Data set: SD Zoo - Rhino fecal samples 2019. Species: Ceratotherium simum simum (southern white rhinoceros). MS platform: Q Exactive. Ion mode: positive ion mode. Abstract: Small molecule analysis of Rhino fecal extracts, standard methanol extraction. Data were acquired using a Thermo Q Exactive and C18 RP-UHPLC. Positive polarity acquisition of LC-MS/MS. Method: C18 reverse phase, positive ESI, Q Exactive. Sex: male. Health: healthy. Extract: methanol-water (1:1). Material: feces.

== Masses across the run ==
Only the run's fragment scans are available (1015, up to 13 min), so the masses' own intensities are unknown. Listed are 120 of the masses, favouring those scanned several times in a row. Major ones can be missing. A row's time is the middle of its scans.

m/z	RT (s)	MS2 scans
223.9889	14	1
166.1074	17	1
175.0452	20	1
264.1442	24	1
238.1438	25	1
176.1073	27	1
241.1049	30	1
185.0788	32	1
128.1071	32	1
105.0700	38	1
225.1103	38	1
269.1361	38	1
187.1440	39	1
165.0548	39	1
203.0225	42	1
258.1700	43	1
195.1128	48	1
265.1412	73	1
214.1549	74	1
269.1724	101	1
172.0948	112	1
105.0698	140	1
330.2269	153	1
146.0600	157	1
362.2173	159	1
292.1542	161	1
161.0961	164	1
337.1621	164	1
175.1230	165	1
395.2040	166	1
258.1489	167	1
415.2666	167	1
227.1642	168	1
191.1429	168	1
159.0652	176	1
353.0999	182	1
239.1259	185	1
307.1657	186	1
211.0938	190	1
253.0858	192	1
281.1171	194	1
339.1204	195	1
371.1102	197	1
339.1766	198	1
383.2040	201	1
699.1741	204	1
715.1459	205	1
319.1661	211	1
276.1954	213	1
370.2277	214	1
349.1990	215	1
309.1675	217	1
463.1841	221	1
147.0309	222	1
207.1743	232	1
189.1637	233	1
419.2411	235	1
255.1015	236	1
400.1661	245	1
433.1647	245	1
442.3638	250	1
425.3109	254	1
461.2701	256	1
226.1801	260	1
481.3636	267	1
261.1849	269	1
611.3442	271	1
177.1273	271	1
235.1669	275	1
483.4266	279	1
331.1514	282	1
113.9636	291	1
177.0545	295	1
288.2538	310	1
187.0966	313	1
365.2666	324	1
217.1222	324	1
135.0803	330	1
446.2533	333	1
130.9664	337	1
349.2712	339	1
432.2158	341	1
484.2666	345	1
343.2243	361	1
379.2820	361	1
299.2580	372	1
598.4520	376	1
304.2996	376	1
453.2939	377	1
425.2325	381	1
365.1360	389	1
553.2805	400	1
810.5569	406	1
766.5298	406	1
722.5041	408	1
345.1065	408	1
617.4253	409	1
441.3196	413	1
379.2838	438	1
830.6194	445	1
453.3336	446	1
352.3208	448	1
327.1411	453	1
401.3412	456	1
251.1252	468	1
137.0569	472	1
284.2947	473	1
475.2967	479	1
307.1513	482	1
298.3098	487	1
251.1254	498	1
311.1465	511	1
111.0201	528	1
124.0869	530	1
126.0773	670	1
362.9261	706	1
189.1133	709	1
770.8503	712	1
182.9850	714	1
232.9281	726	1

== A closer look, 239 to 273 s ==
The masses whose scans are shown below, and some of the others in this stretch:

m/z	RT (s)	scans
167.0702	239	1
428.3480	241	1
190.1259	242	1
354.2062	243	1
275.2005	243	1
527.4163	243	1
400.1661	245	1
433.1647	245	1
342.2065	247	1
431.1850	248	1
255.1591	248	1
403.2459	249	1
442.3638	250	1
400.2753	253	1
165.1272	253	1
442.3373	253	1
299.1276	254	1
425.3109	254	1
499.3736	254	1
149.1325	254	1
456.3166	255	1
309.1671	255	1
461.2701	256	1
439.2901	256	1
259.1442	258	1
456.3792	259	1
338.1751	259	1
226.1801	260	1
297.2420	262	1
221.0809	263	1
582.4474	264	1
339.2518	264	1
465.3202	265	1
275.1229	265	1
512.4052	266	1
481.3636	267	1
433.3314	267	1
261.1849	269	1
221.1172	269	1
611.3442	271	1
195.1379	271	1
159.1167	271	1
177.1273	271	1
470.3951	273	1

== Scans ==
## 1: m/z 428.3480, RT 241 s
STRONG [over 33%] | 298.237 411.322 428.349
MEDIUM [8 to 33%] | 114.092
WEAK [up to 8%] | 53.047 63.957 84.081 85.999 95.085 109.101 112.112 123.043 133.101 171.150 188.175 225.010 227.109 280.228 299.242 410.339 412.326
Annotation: C23H46N3O4+; most likely C23H45N3O4 as [M+H]+. No structure assigned. Estimated probability 0.91. Likely class: Fatty Acyls.
Peak formulas, by exact mass: 428.349: precursor; 411.322: C23H43N2O4+ (loss of NH3); 298.237: C17H32NO3+; 280.228: C17H30NO2+; 188.175: C9H22N3O+; 171.150: C9H19N2O+; 114.092: C6H12NO+; 112.112: C7H14N+; 109.101: C8H13+; 95.085: C7H11+; 84.081: C5H10N+
Ranked candidates for C23H45N3O4 [M+H]+: CC(=O)NCCCCNCCCNC(=O)CCCCCCCCCCCCC(=O)O (in silico) (20%); CC(=O)NCCCNCCCCNC(=O)CCCCCCCCCCCCC(=O)O (in silico) (4%); not listed (76%)

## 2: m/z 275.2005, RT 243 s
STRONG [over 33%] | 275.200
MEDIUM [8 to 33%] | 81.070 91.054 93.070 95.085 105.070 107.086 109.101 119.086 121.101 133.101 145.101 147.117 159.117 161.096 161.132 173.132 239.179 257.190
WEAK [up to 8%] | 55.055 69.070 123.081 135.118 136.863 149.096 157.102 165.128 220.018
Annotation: The ion is C18H27O2+. Estimated probability 1.00. Likely class: Fatty Acyls.
Peak formulas, by exact mass: 275.200: precursor; 257.190: C18H25O+ (loss of H2O); 239.179: C18H23+ (loss of 2 H2O); 173.132: C13H17+; 165.128: C11H17O+; 161.132: C12H17+; 161.096: C11H13O+; 159.117: C12H15+; 157.102: C12H13+; 149.096: C10H13O+; 147.117: C11H15+; 145.101: C11H13+; 135.118: C10H15+; 133.101: C10H13+; 123.081: C8H11O+; 121.101: C9H13+; 119.086: C9H11+; 109.101: C8H13+; 107.086: C8H11+; 105.070: C8H9+; 95.085: C7H11+; 93.070: C7H9+; 91.054: C7H7+; 81.070: C6H9+; 69.070: C5H9+; 55.055: C4H7+

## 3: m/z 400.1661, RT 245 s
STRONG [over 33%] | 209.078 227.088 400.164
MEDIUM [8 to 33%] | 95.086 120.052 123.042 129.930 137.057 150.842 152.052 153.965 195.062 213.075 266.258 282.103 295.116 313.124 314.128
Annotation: Best ion formula, uncertain: C17H28NaO9+. The selected precursor is its M+1 isotope peak. Estimated probability 0.63.

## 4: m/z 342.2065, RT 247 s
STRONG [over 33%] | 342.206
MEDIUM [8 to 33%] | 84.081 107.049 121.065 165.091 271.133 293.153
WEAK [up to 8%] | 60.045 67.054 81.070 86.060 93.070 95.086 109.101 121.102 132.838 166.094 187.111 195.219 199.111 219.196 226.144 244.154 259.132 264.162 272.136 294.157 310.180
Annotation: The ion is C21H28NO3+. Estimated probability 0.91.
Peak formulas, by exact mass: 342.206: precursor; 310.180: C20H24NO2+ (loss of CH4O); 293.153: C20H21O2+; 271.133: C17H19O3+ (loss of C4H9N); 259.132: C16H19O3+ (loss of C5H9N); 226.144: C12H20NO3+; 199.111: C14H15O+; 187.111: C13H15O+; 165.091: C10H13O2+; 121.102: C9H13+; 121.065: C8H9O+; 109.101: C8H13+; 107.049: C7H7O+; 95.086: C7H11+; 93.070: C7H9+; 86.060: C4H8NO+; 84.081: C5H10N+; 81.070: C6H9+; 67.054: C5H7+; 60.045: C2H6NO+

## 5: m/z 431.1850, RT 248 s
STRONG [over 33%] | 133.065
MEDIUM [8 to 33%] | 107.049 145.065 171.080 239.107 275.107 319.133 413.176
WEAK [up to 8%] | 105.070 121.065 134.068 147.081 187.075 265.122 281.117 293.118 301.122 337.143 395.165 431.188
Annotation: The ion is C27H27O5+. Estimated probability 0.94.
Peak formulas, by exact mass: 431.188: precursor; 413.176: C27H25O4+ (loss of H2O); 337.143: C21H21O4+ (loss of C6H6O); 319.133: C21H19O3+; 301.122: C21H17O2+; 281.117: C18H17O3+; 275.107: C19H15O2+; 239.107: C16H15O2+; 187.075: C12H11O2+; 171.080: C12H11O+; 145.065: C10H9O+; 133.065: C9H9O+; 121.065: C8H9O+; 107.049: C7H7O+; 105.070: C8H9+

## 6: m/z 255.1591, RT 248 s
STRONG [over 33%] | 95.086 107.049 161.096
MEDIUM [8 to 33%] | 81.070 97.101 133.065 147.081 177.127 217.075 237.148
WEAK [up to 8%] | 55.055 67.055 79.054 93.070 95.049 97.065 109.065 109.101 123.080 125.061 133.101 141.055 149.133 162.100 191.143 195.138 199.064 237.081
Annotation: The ion is C14H23O4+. Estimated probability 0.97.
Peak formulas, by exact mass: 237.148: C14H21O3+ (loss of H2O); 191.143: C13H19O+ (loss of CH2O2 + H2O); 177.127: C12H17O+ (loss of C2H6O3); 161.096: C11H13O+; 149.133: C11H17+; 141.055: C7H9O3+; 133.101: C10H13+; 133.065: C9H9O+; 123.080: C8H11O+; 109.065: C7H9O+; 107.049: C7H7O+; 97.101: C7H13+; 97.065: C6H9O+; 95.086: C7H11+; 93.070: C7H9+; 81.070: C6H9+; 55.055: C4H7+

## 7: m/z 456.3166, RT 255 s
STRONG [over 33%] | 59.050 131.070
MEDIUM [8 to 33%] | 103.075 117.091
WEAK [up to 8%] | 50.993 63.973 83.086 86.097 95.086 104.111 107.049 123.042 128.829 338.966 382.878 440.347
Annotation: C21H46NO9+; most likely C21H42O9 as [M+NH4]+. No structure assigned. Estimated probability 0.97.
Peak formulas, by exact mass: 131.070: C6H11O3+; 117.091: C6H13O2+; 103.075: C5H11O2+; 95.086: C7H11+; 59.050: C3H7O+
Ranked candidates for C21H42O9 [M+NH4]+: CC(O)COC(C)COC(C)COC(C)COC(C)COC(C)COC(C)C(=O)O (in silico) (15%); CC(O)COC(C)COC(C)COC(C)COC(C)COC(C)COCCC(=O)O (5%); not listed (80%)

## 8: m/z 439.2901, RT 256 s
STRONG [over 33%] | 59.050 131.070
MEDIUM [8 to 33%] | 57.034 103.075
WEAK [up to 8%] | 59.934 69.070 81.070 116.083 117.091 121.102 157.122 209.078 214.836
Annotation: Elutes with scan 7, and together they fit one molecule, C21H42O9, as [M+NH4]+ there and [M+H]+ here. The ion is then C21H43O9+.
Peak formulas, by exact mass: 157.122: C9H17O2+; 131.070: C6H11O3+; 121.102: C9H13+; 117.091: C6H13O2+; 103.075: C5H11O2+; 81.070: C6H9+; 69.070: C5H9+; 59.050: C3H7O+; 57.034: C3H5O+
Ranked candidates for C21H42O9 [M+H]+: CC(O)COC(C)COC(C)COC(C)COC(C)COC(C)COC(C)C(=O)O (in silico) (17%); CC(O)COC(C)COC(C)COC(C)COC(C)COC(C)COCCC(=O)O (8%); not listed (75%)

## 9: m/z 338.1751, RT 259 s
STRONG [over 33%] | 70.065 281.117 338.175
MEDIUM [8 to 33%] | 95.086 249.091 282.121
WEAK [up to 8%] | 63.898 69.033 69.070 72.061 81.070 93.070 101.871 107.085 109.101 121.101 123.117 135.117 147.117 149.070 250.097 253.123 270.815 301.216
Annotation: Best ion formula, uncertain: C21H24NO3+. Estimated probability 0.78.
Peak formulas, by exact mass: 338.175: precursor; 281.117: C18H17O3+ (loss of C3H7N); 253.123: C17H17O2+ (loss of C4H7NO); 249.091: C17H13O2+ (loss of C4H11NO); 147.117: C11H15+; 135.117: C10H15+; 123.117: C9H15+; 121.101: C9H13+; 109.101: C8H13+; 107.085: C8H11+; 95.086: C7H11+; 93.070: C7H9+; 81.070: C6H9+; 70.065: C4H8N+; 69.070: C5H9+

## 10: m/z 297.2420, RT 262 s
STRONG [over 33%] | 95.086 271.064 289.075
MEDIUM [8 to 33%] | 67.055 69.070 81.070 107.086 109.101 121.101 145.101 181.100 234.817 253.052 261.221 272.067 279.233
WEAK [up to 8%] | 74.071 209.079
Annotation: C18H33O3+; most likely C18H32O3 as [M+H]+. No structure assigned.

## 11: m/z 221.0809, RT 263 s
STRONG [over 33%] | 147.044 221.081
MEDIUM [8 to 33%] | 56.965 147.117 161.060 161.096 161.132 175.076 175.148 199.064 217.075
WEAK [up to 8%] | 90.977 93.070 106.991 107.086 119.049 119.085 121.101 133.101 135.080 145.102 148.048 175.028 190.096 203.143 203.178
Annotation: The ion is C12H13O4+. Estimated probability 0.97.
Peak formulas, by exact mass: 221.081: precursor; 175.076: C11H11O2+ (loss of CH2O2); 161.060: C10H9O2+ (loss of C2H4O2); 147.044: C9H7O2+ (loss of C3H6O2); 135.080: C9H11O+ (loss of C3H2O3); 133.101: C10H13+ (loss of C2O4); 121.101: C9H13+ (loss of C3O4); 119.085: C9H11+; 119.049: C8H7O+; 107.086: C8H11+; 93.070: C7H9+

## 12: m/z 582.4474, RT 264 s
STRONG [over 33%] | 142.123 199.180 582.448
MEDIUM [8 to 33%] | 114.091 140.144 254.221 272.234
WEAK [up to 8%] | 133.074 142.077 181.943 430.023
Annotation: Best ion formula, uncertain: C32H60N3O6+. Estimated probability 0.53.
Peak formulas, by exact mass: 582.448: precursor; 272.234: C14H30N3O2+; 199.180: C11H23N2O+; 142.123: C8H16NO+; 140.144: C9H18N+; 114.091: C6H12NO+
Ranked candidates for C32H59N3O6 [M+H]+: COC1(C)CC(C)CN(C)C(C2CC(N(C)C)C2)COC(=O)C(C)(C)C(=O)C(C)C1OC1CC(N(C)C)CC(C)O1 (27%); COC1(C)CC(C)CN(C)C(C2CCCN(C)C2)COC(=O)C(C)(C)C(=O)C(C)C1OC1CC(N(C)C)CC(C)O1 (8%); COC1(C)CC(C)CN(C)C(C2CCN(C)CC2)COC(=O)C(C)(C)C(=O)C(C)C1OC1CC(N(C)C)CC(C)O1 (5%); not listed (60%)

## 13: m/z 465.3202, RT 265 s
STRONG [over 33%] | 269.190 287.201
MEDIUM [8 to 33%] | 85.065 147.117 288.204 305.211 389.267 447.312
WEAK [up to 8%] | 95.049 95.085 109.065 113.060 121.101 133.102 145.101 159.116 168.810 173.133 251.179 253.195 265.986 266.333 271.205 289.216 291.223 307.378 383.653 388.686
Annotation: C27H45O6+; most likely C27H44O6 as [M+H]+. No structure assigned. Estimated probability 0.94. Likely class: Steroids and steroid derivatives.
Peak formulas, by exact mass: 305.211: C19H29O3+; 289.216: C19H29O2+; 287.201: C19H27O2+; 271.205: C19H27O+; 253.195: C19H25+; 251.179: C19H23+; 173.133: C13H17+; 159.116: C12H15+; 147.117: C11H15+; 145.101: C11H13+; 121.101: C9H13+; 113.060: C6H9O2+; 95.085: C7H11+; 85.065: C5H9O+
Ranked candidates for C27H44O6 [M+H]+: atroviolacegenin, CC1C2C(CC3C4CC(O)C5CC(O)C(O)CC5(C)C4CCC32C)OC12CCC(CO)CO2 (30%); not listed (70%)

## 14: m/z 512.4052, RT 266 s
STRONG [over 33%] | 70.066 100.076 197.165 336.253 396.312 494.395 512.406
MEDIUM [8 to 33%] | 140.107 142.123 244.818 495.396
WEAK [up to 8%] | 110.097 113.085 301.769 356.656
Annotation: Formula C28H53N3O5 ([M+H]+), rings plus double bonds: 4. No structure assigned.
Peak formulas, by exact mass: 512.406: precursor; 494.395: C28H52N3O4+ (loss of H2O); 336.253: C20H34NO3+; 197.165: C11H21N2O+; 142.123: C8H16NO+; 140.107: C8H14NO+; 110.097: C7H12N+; 100.076: C5H10NO+; 70.066: C4H8N+

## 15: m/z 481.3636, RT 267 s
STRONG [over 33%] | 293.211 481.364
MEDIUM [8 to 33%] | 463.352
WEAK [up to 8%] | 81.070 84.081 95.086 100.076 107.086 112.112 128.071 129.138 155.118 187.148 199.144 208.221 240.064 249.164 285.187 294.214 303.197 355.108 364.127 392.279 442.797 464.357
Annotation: Best ion formula, uncertain: C27H49N2O5+. Estimated probability 0.73.
Peak formulas, by exact mass: 481.364: precursor; 463.352: C27H47N2O4+ (loss of H2O); 392.279: C23H38NO4+ (loss of C4H11NO); 293.211: C18H29O3+; 129.138: C7H17N2+; 107.086: C8H11+; 100.076: C5H10NO+; 95.086: C7H11+; 81.070: C6H9+

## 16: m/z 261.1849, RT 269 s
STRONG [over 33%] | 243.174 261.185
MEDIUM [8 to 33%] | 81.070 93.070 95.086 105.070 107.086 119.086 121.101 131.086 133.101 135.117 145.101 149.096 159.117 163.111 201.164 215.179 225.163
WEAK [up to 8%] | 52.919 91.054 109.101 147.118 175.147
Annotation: The ion is C17H25O2+. Estimated probability 0.98.
Peak formulas, by exact mass: 261.185: precursor; 243.174: C17H23O+ (loss of H2O); 225.163: C17H21+ (loss of 2 H2O); 215.179: C16H23+ (loss of CH2O2); 201.164: C15H21+ (loss of C2H4O2); 163.111: C11H15O+ (loss of C6H10O); 159.117: C12H15+; 149.096: C10H13O+; 147.118: C11H15+; 145.101: C11H13+; 135.117: C10H15+; 133.101: C10H13+; 131.086: C10H11+; 121.101: C9H13+; 119.086: C9H11+; 109.101: C8H13+; 107.086: C8H11+; 105.070: C8H9+; 95.086: C7H11+; 93.070: C7H9+; 91.054: C7H7+; 81.070: C6H9+

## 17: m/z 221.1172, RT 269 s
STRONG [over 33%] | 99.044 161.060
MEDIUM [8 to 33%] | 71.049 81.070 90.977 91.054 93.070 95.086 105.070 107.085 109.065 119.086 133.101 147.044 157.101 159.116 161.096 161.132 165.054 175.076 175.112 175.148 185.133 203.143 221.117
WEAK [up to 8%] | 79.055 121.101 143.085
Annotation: C13H17O3+; most likely C13H16O3 as [M+H]+. No structure assigned. Estimated probability 0.92.
Peak formulas, by exact mass: 221.117: precursor; 175.112: C12H15O+ (loss of CH2O2); 175.076: C11H11O2+ (loss of C2H6O); 165.054: C9H9O3+ (loss of C4H8); 161.096: C11H13O+ (loss of C2H4O2); 161.060: C10H9O2+ (loss of C3H8O); 159.116: C12H15+ (loss of CH2O3); 157.101: C12H13+ (loss of CH2O2 + H2O); 147.044: C9H7O2+ (loss of C4H10O); 143.085: C11H11+ (loss of C2H6O3); 133.101: C10H13+ (loss of C3H4O3); 121.101: C9H13+; 119.086: C9H11+; 109.065: C7H9O+; 107.085: C8H11+; 105.070: C8H9+; 99.044: C5H7O2+; 95.086: C7H11+; 93.070: C7H9+; 91.054: C7H7+; 81.070: C6H9+; 79.055: C6H7+; 71.049: C4H7O+

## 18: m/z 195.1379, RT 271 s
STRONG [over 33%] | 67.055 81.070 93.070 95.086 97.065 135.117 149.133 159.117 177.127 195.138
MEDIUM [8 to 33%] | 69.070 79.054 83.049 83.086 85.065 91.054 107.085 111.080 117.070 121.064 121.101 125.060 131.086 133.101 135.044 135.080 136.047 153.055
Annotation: The ion is C12H19O2+. Estimated probability 1.00.
Peak formulas, by exact mass: 195.138: precursor; 177.127: C12H17O+ (loss of H2O); 159.117: C12H15+ (loss of 2 H2O); 149.133: C11H17+ (loss of CH2O2); 135.117: C10H15+ (loss of C2H4O2); 135.080: C9H11O+ (loss of C3H8O); 133.101: C10H13+ (loss of C2H6O2); 131.086: C10H11+; 125.060: C7H9O2+ (loss of C5H10); 121.101: C9H13+ (loss of C3H6O2); 121.064: C8H9O+ (loss of C4H10O); 117.070: C9H9+; 111.080: C7H11O+ (loss of C5H8O); 107.085: C8H11+ (loss of C4H8O2); 97.065: C6H9O+ (loss of C6H10O); 95.086: C7H11+; 93.070: C7H9+; 91.054: C7H7+; 85.065: C5H9O+; 83.086: C6H11+; 83.049: C5H7O+; 81.070: C6H9+; 79.054: C6H7+; 69.070: C5H9+; 67.055: C5H7+

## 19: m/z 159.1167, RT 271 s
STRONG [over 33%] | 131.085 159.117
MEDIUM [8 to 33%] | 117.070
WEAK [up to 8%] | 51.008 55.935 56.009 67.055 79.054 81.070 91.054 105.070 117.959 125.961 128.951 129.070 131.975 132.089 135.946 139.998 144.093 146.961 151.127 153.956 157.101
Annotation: The ion is C12H15+. Estimated probability 1.00.
Peak formulas, by exact mass: 159.117: precursor; 131.085: C10H11+ (loss of C2H4); 129.070: C10H9+ (loss of C2H6); 117.070: C9H9+ (loss of C3H6); 105.070: C8H9+ (loss of C4H6); 91.054: C7H7+ (loss of C5H8); 81.070: C6H9+ (loss of C6H6); 79.054: C6H7+ (loss of C6H8); 67.055: C5H7+ (loss of C7H8)

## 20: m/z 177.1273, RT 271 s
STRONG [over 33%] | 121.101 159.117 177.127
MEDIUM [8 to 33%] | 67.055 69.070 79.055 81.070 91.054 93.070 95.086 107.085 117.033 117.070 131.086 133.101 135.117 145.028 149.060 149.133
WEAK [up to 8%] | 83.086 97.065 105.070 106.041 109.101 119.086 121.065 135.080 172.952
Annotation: The ion is C12H17O+. Estimated probability 1.00.
Peak formulas, by exact mass: 177.127: precursor; 159.117: C12H15+ (loss of H2O); 149.133: C11H17+ (loss of CO); 135.117: C10H15+ (loss of C2H2O); 135.080: C9H11O+ (loss of C3H6); 133.101: C10H13+ (loss of C2H4O); 131.086: C10H11+ (loss of C2H6O); 121.101: C9H13+ (loss of C3H4O); 121.065: C8H9O+ (loss of C4H8); 119.086: C9H11+ (loss of C3H6O); 117.070: C9H9+ (loss of C3H8O); 109.101: C8H13+ (loss of C4H4O); 107.085: C8H11+ (loss of C4H6O); 106.041: C7H6O+•; 105.070: C8H9+ (loss of C4H8O); 97.065: C6H9O+ (loss of C6H8); 95.086: C7H11+ (loss of C5H6O); 93.070: C7H9+ (loss of C5H8O); 91.054: C7H7+ (loss of C5H10O); 83.086: C6H11+ (loss of C6H6O); 81.070: C6H9+ (loss of C6H8O); 79.055: C6H7+ (loss of C6H10O); 69.070: C5H9+; 67.055: C5H7+

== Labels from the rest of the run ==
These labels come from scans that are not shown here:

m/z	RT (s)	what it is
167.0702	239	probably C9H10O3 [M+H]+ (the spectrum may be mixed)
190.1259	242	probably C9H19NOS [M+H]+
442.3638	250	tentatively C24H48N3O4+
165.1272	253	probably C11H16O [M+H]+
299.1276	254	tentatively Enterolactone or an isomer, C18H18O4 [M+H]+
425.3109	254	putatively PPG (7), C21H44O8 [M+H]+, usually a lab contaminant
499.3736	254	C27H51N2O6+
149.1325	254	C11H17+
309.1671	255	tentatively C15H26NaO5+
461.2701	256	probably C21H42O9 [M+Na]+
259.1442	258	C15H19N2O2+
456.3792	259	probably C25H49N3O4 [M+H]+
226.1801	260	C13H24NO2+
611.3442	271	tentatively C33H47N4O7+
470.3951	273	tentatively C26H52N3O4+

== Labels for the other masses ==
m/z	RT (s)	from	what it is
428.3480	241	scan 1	probably C23H45N3O4 [M+H]+
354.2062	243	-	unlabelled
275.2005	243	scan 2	C18H27O2+
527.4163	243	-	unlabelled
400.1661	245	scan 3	perhaps an isotope peak of C17H28NaO9+
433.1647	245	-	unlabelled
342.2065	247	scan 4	C21H28NO3+
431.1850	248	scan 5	C27H27O5+
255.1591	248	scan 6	C14H23O4+
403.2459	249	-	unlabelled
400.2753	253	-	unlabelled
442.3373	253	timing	probably [M+NH4]+ of the molecule that gives 425.3109 (putatively PPG (7)), usually a lab contaminant
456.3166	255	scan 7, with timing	probably [M+NH4]+ of the molecule that gives 439.2901 (C21H42O9)
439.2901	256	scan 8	probably C21H42O9 [M+H]+
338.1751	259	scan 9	tentatively C21H24NO3+
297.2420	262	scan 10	probably C18H32O3 [M+H]+
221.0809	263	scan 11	C12H13O4+
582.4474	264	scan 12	tentatively C32H60N3O6+
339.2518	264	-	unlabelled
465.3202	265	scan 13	probably C27H44O6 [M+H]+
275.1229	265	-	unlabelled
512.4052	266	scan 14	probably C28H53N3O5 [M+H]+
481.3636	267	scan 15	tentatively C27H49N2O5+
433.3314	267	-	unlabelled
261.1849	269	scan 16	C17H25O2+
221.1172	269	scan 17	probably C13H16O3 [M+H]+
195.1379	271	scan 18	C12H19O2+
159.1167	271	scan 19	C12H15+
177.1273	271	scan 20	C12H17O+

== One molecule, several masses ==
- At 254 s, 2 masses probably come from one molecule, putatively PPG (7) (C21H44O8), usually a lab contaminant: 425.3109 [M+H]+ and 442.3373 [M+NH4]+.
- At 256 s, 2 masses probably come from one molecule, C21H42O9: 439.2901 [M+H]+ and 456.3166 [M+NH4]+.